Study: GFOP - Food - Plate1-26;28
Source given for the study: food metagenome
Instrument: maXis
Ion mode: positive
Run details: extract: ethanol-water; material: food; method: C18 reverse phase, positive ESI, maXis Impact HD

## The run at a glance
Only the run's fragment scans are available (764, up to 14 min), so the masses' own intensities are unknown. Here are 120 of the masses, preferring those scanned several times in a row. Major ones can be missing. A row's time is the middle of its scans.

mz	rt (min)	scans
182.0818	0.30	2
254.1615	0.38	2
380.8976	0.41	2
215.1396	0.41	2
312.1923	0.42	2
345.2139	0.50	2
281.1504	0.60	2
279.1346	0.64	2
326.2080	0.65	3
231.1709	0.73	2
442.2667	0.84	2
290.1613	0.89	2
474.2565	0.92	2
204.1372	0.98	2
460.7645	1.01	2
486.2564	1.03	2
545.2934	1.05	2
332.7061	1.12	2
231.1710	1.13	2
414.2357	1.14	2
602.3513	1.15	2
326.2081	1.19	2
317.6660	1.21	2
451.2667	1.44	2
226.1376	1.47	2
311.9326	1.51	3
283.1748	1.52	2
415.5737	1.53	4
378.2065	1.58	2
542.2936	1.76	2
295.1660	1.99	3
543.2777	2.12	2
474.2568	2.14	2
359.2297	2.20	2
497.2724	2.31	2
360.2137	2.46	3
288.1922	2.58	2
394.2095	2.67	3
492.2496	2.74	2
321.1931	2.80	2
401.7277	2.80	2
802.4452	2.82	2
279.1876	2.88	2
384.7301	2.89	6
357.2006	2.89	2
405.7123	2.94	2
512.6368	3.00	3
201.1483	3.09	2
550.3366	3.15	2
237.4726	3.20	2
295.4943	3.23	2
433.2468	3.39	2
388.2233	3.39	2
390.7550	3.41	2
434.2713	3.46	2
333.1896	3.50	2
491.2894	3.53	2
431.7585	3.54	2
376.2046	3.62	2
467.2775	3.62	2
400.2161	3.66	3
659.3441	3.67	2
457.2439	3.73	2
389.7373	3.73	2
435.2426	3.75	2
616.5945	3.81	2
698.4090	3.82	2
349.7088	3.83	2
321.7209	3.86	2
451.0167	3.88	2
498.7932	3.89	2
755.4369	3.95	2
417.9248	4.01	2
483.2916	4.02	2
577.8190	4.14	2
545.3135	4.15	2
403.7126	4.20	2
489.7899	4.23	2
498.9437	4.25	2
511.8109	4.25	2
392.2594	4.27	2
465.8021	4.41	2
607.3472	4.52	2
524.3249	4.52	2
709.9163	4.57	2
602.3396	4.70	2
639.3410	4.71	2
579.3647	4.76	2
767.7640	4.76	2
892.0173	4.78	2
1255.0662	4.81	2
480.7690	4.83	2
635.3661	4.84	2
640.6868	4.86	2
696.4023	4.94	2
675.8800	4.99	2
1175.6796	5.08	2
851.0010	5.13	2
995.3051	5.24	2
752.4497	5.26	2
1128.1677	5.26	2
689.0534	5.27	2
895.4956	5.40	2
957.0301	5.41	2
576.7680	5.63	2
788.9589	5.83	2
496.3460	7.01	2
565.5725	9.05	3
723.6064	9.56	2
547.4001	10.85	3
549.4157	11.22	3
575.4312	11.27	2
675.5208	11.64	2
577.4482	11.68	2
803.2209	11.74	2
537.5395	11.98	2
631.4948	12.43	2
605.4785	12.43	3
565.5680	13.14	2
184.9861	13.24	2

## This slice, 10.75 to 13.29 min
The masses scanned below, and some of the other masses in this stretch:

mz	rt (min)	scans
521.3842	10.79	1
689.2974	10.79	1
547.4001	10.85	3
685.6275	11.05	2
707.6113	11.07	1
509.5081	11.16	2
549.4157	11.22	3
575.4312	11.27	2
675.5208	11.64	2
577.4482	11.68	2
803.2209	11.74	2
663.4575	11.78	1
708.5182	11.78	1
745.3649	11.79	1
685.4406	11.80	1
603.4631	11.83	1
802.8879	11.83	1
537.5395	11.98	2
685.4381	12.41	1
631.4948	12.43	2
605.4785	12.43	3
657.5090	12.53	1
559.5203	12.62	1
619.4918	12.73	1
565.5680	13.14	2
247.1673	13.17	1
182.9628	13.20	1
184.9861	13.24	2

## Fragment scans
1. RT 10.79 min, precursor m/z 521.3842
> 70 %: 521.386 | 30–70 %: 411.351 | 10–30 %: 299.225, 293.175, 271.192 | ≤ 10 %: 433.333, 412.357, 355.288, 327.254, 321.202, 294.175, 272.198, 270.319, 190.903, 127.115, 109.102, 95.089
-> Likely formula C29H54O6 ([M+Na]+, ion C29H54NaO6+).
Peaks: 109.102 C8H13+; 271.192 C15H27O4+; 293.175 C15H26NaO4+; 411.351 C25H47O4+; 521.386 C29H54NaO6+ precursor

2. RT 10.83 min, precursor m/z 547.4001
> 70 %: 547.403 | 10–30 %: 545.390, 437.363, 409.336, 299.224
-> Ion formula probably C31H56NaO6+.
Peaks: 299.224 C17H31O4+; 409.336 C25H45O4+; 547.403 C31H56NaO6+ precursor

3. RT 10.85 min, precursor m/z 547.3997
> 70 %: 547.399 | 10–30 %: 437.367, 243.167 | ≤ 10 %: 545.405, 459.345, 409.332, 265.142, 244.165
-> Ion formula probably C31H56NaO6+.
Peaks: 265.142 C13H22NaO4+; 437.367 C27H49O4+; 459.345 C27H48NaO4+ (loss of C4H8O2); 547.399 C31H56NaO6+ precursor

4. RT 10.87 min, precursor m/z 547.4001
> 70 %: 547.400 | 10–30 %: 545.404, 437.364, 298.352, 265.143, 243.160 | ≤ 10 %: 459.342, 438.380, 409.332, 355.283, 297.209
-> Ion formula probably C31H56NaO6+.
Peaks: 243.160 C13H23O4+; 297.209 C17H29O4+; 547.400 C31H56NaO6+ precursor

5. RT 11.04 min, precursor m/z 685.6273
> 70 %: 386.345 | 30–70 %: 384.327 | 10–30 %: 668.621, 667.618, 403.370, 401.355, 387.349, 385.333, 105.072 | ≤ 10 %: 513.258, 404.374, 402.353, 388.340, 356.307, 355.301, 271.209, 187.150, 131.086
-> Ion formula probably C44H81N2O3+.
Peaks: 355.301 C25H39O+; 384.327 C26H42NO+; 386.345 C26H44NO+; 401.355 C26H45N2O+; 403.370 C26H47N2O+; 667.618 C44H79N2O2+ (loss of H2O); 668.621 C44H80N2O2+•
Chance of each structure for C44H80N2O3 [M+H]+: CCCCCCCCCCCCCCCCCC(=O)NCc1cccc(CNC(=O)CCCCCCCCCCC(O)CCCCCC)c1: 0.26; none of these: 0.74

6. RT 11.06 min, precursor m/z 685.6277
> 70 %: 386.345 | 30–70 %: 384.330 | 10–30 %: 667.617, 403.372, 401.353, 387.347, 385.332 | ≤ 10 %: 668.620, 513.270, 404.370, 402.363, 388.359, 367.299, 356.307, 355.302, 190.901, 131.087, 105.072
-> Ion formula probably C44H81N2O3+.
Peaks: 355.302 C25H39O+; 386.345 C26H44NO+; 401.353 C26H45N2O+; 403.372 C26H47N2O+; 667.617 C44H79N2O2+ (loss of H2O)
Chance of each structure for C44H80N2O3 [M+H]+: CCCCCCCCCCCCCCCCCC(=O)NCc1cccc(CNC(=O)CCCCCCCCCCC(O)CCCCCC)c1: 0.26; none of these: 0.74

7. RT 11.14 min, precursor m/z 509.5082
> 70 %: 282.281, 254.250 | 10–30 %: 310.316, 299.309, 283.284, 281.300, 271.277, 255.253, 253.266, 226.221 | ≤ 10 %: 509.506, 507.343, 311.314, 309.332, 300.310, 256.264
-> [M+H]+ of C32H64N2O2; a weak lead is N-[2-(tetradecanoylamino)ethyl]hexadecanamide, CCCCCCCCCCCCCCCC(=O)NCCNC(=O)CCCCCCCCCCCCC or something close to it.
Peaks: 253.266 C16H33N2+; 254.250 C16H32NO+; 271.277 C16H35N2O+; 282.281 C18H36NO+; 299.309 C18H39N2O+; 509.506 C32H65N2O2+ precursor

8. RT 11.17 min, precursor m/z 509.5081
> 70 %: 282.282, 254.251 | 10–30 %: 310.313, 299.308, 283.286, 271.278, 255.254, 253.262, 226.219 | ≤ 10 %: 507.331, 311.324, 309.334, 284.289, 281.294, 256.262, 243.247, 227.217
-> [M+H]+ of C32H64N2O2; a weak lead is N-[2-(tetradecanoylamino)ethyl]hexadecanamide, CCCCCCCCCCCCCCCC(=O)NCCNC(=O)CCCCCCCCCCCCC or something close to it. A better scan would help confirm this.
Peaks: 226.219 C14H28NO+; 282.282 C18H36NO+; 299.308 C18H39N2O+; 310.313 C20H40NO+

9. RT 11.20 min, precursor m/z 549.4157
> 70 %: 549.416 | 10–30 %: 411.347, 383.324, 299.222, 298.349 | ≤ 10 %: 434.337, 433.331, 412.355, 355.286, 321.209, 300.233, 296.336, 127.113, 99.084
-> Ion formula probably C31H58NaO6+. A better scan would help confirm this.
Peaks: 127.113 C8H15O+; 355.286 C21H39O4+; 433.331 C25H46NaO4+; 549.416 C31H58NaO6+ precursor

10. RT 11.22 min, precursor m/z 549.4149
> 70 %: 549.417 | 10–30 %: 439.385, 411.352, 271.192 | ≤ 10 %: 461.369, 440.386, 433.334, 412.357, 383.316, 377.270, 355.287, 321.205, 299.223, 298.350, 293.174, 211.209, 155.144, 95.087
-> Ion formula C31H58NaO6+; adduct and structure open.

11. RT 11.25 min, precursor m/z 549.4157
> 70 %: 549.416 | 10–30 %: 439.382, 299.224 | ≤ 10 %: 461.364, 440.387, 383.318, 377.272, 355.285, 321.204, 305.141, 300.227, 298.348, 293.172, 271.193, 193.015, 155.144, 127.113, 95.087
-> Ion formula probably C31H58NaO6+.
Peaks: 127.113 C8H15O+; 155.144 C10H19O+; 271.193 C15H27O4+; 293.172 C15H26NaO4+; 299.224 C17H31O4+; 321.204 C17H30NaO4+; 383.318 C23H43O4+; 439.382 C27H51O4+; 549.416 C31H58NaO6+ precursor

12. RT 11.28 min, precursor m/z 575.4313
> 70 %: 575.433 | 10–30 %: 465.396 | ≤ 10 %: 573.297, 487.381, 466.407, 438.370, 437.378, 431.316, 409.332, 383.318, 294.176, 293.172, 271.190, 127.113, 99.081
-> Likely formula C33H60O6 ([M+Na]+, ion C33H60NaO6+). Class: Glycerolipids.
Peaks: 99.081 C6H11O+; 127.113 C8H15O+; 293.172 C15H26NaO4+; 383.318 C23H43O4+; 431.316 C25H44NaO4+; 575.433 C33H60NaO6+ precursor

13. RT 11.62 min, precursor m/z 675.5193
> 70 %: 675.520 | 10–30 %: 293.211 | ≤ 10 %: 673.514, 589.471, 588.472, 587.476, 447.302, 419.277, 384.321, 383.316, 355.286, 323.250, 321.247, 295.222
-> Ion formula probably C39H72NaO7+.
Peaks: 355.286 C21H39O4+; 419.277 C23H40NaO5+

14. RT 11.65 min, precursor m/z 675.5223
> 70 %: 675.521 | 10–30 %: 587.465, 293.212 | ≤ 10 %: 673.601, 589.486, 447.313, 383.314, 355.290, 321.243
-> Ion formula probably C39H72NaO7+.
Peaks: 293.212 C18H29O3+; 383.314 C21H44NaO4+; 447.313 C25H44NaO5+; 587.465 C35H64NaO5+ (loss of C4H8O2); 675.521 C39H72NaO7+ precursor

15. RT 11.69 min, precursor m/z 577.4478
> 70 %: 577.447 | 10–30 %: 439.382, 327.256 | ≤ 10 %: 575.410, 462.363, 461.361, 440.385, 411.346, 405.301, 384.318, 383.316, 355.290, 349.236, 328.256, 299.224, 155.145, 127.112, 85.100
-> Ion formula probably C33H62NaO6+.
Peaks: 127.112 C8H15O+; 299.224 C17H31O4+; 327.256 C19H35O4+; 349.236 C19H34NaO4+; 405.301 C23H42NaO4+; 439.382 C27H51O4+; 461.361 C27H50NaO4+; 577.447 C33H62NaO6+ precursor

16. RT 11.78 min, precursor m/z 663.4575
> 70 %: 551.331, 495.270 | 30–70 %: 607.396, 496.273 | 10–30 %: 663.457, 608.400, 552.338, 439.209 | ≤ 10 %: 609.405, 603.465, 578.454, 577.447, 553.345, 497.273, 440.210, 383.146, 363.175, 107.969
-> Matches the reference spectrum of Tris(2,4-di-tert-butylphenyl)phosphate. Formula C42H63O4P, ion [M+H]+, structure CC(C)(C)c1ccc(OP(=O)(Oc2ccc(C(C)(C)C)cc2C(C)(C)C)Oc2ccc(C(C)(C)C)cc2C(C)(C)C)c(C(C)(C)C)c1. Stereochemistry is not determined.
Peaks: 495.270 C30H40O4P+; 551.331 C34H48O4P+; 552.338 C34H49O4P+•; 607.396 C38H56O4P+ (loss of C4H8); 608.400 C38H57O4P+•; 663.457 C42H64O4P+ precursor

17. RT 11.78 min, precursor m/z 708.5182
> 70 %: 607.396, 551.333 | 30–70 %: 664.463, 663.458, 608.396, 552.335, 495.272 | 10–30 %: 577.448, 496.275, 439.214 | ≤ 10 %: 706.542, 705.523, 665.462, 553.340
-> Formula candidates: C37H75NO9P+ 0.53. Top candidate: [M+H]+ of C37H74NO9P. Assuming C37H75NO9P+: assigned ions: 663.458 C35H68O9P+, 607.396 C31H60O9P+, 577.448 C35H61O6+, 551.333 C27H52O9P+, 495.272 C23H44O9P+, 439.214 C19H36O9P+. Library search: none.

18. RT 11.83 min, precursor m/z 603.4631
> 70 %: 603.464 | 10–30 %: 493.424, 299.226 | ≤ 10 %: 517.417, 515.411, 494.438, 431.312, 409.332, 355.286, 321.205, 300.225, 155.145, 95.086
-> Ion formula C35H64NaO6+; adduct and structure open. Class: Glycerolipids.
Peaks: 95.086 C7H11+; 355.286 C21H39O4+; 603.464 C35H64NaO6+ precursor

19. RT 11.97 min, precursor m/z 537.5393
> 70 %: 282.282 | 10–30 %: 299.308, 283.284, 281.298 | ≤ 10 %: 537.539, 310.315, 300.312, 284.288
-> [M+H]+ of C34H68N2O2; a weak lead is N-[2-(hexadecanoylamino)ethyl]hexadecanamide, CCCCCCCCCCCCCCCC(=O)NCCNC(=O)CCCCCCCCCCCCCCC or something close to it. Class: Fatty Acyls.
Peaks: 281.298 C18H37N2+; 282.282 C18H36NO+; 299.308 C18H39N2O+; 537.539 C34H69N2O2+ precursor

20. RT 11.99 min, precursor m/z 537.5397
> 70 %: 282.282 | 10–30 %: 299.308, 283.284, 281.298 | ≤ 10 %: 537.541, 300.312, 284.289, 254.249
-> [M+H]+ of C34H68N2O2; a weak lead is N-[2-(hexadecanoylamino)ethyl]hexadecanamide, CCCCCCCCCCCCCCCC(=O)NCCNC(=O)CCCCCCCCCCCCCCC or something close to it. Class: Fatty Acyls.
Peaks: 281.298 C18H37N2+; 282.282 C18H36NO+; 299.308 C18H39N2O+; 537.541 C34H69N2O2+ precursor

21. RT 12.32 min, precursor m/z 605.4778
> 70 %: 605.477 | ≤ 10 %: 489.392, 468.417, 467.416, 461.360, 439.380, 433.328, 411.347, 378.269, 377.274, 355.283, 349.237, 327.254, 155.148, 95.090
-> Ion formula C35H66NaO6+; adduct and structure open. Class: Glycerolipids.
Peaks: 349.237 C19H34NaO4+; 355.283 C19H40NaO4+; 433.328 C25H46NaO4+; 461.360 C27H50NaO4+; 489.392 C29H54NaO4+; 605.477 C35H66NaO6+ precursor

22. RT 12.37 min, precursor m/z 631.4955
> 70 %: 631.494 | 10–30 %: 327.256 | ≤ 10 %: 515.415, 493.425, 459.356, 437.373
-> Likely formula C37H68O6 ([M+Na]+, ion C37H68NaO6+). Class: Glycerolipids. A better scan would help confirm this.
Peaks: 327.256 C19H35O4+; 631.494 C37H68NaO6+ precursor

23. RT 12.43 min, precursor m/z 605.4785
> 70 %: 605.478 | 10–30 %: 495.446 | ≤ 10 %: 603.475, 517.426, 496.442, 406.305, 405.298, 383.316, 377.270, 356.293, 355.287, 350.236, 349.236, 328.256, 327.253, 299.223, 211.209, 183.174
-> Ion formula probably C35H66NaO6+.
Peaks: 299.223 C17H31O4+; 349.236 C19H34NaO4+; 355.287 C21H39O4+; 377.270 C21H38NaO4+; 405.298 C23H42NaO4+; 495.446 C31H59O4+

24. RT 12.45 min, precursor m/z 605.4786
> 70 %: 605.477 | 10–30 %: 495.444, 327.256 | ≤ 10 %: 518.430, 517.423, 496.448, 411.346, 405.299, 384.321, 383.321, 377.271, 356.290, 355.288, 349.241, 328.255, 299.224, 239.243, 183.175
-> Ion formula probably C35H66NaO6+.
Peaks: 183.175 C12H23O+; 299.224 C17H31O4+; 327.256 C19H35O4+; 355.288 C21H39O4+; 405.299 C23H42NaO4+; 495.444 C31H59O4+; 517.423 C31H58NaO4+ (loss of C4H8O2); 605.477 C35H66NaO6+ precursor

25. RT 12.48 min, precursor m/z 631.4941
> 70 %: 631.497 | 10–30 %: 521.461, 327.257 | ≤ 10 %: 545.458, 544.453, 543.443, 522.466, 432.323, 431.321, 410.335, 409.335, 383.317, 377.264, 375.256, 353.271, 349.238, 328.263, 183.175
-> Likely formula C37H68O6 ([M+Na]+, ion C37H68NaO6+).
Peaks: 183.175 C12H23O+; 353.271 C21H37O4+; 409.335 C25H45O4+; 521.461 C33H61O4+; 544.453 C35H60O4+•; 631.497 C37H68NaO6+ precursor

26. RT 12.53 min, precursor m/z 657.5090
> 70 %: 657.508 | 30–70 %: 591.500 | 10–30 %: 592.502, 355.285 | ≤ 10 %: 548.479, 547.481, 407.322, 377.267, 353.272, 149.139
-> Likely formula C39H70O6 ([M+Na]+, ion C39H70NaO6+).
Peaks: 353.272 C21H37O4+; 377.267 C21H38NaO4+; 657.508 C39H70NaO6+ precursor

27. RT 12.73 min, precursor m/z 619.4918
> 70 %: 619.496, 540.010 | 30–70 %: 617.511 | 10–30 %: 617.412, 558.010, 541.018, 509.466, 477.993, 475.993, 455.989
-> Ion formula C36H68NaO6+; adduct and structure open. A better scan would help confirm this. Some main peaks are unassigned, so the spectrum may be mixed.

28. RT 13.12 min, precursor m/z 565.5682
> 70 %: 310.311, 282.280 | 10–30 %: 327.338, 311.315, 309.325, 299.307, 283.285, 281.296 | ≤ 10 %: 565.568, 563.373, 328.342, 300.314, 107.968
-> [M+H]+ of C36H72N2O2; a weak lead is N-[2-(hexadecanoylamino)ethyl]octadecanamide, CCCCCCCCCCCCCCCCCC(=O)NCCNC(=O)CCCCCCCCCCCCCCC or something close to it. Class: Fatty Acyls.
Peaks: 281.296 C18H37N2+; 282.280 C18H36NO+; 299.307 C18H39N2O+; 310.311 C20H40NO+; 327.338 C20H43N2O+; 565.568 C36H73N2O2+ precursor

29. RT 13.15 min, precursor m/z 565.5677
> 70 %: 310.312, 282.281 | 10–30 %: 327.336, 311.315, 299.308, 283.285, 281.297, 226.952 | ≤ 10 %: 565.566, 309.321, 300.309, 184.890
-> Ion formula probably C36H73N2O2+. This spectrum alone may not be enough to confirm it.
Peaks: 281.297 C18H37N2+; 282.281 C18H36NO+; 299.308 C18H39N2O+; 310.312 C20H40NO+; 565.566 C36H73N2O2+ precursor
Chance of each structure for C36H72N2O2 [M+H]+: N-[2-(hexadecanoylamino)ethyl]octadecanamide, CCCCCCCCCCCCCCCCCC(=O)NCCNC(=O)CCCCCCCCCCCCCCC: 0.11; CCCCCCCCCCCCCCCC(=O)NCCN(CC)C(=O)CCCCCCCCCCCCCCC (in silico): 0.05; none of these: 0.84

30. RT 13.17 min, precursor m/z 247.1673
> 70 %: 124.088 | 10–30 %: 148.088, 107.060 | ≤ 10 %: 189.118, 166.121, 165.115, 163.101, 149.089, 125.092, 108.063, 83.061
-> Ion formula probably C12H19N6+.
Peaks: 107.060 C6H7N2+; 124.088 C6H10N3+; 148.088 C8H10N3+ (loss of C4H9N3); 165.115 C8H13N4+ (loss of C4H6N2)

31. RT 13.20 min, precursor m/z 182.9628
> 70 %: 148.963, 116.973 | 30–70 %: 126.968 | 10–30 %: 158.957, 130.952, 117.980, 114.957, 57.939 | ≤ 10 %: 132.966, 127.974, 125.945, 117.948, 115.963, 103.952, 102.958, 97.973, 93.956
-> Reads as inorganic or metal-containing ion.

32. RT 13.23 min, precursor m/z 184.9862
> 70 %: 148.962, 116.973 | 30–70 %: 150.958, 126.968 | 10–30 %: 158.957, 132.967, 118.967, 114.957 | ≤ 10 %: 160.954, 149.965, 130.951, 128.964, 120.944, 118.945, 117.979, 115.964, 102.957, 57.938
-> Reads as inorganic or metal-containing ion.

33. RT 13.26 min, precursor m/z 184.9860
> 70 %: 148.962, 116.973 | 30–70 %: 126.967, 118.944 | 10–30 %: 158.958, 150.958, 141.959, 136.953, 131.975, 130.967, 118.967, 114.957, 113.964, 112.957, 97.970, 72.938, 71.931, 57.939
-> Reads as inorganic or metal-containing ion.

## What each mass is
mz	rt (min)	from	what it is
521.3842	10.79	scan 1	probably C29H54O6 [M+Na]+
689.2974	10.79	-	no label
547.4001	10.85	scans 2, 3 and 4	tentatively C31H56NaO6+
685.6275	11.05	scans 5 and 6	tentatively C44H81N2O3+
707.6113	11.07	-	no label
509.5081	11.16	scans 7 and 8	tentatively N-[2-(tetradecanoylamino)ethyl]hexadecanamide or an isomer, C32H64N2O2 [M+H]+, usually a lab contaminant
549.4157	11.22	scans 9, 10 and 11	tentatively C31H58NaO6+
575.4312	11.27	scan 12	probably C33H60O6 [M+Na]+
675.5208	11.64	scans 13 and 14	tentatively C39H72NaO7+
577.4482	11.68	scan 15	tentatively C33H62NaO6+
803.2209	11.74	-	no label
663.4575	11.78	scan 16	putatively Tris(2,4-di-tert-butylphenyl)phosphate, C42H63O4P [M+H]+, usually a lab contaminant
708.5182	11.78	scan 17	no label
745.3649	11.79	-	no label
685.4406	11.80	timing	probably [M+Na]+ of the molecule that gives 663.4575 (putatively Tris(2,4-di-tert-butylphenyl)phosphate), usually a lab contaminant
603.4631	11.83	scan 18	C35H64NaO6+
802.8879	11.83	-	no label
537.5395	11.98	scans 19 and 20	tentatively N-[2-(hexadecanoylamino)ethyl]hexadecanamide or an isomer, C34H68N2O2 [M+H]+, usually a lab contaminant
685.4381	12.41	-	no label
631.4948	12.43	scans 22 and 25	probably C37H68O6 [M+Na]+
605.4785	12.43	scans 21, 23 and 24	C35H66NaO6+
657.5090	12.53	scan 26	probably C39H70O6 [M+Na]+
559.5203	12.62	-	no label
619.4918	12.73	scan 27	probably C36H68NaO6+ (the spectrum may be mixed)
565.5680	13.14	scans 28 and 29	tentatively N-[2-(hexadecanoylamino)ethyl]octadecanamide or an isomer, C36H72N2O2 [M+H]+, usually a lab contaminant
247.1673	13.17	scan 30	tentatively C12H19N6+
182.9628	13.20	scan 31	probably an inorganic or metal-containing ion
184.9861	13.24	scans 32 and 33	probably an inorganic or metal-containing ion

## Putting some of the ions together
- At 11.78 min, 2 masses probably come from one molecule, putatively Tris(2,4-di-tert-butylphenyl)phosphate (C42H63O4P), usually a lab contaminant: 663.4575 [M+H]+ and 685.4406 [M+Na]+.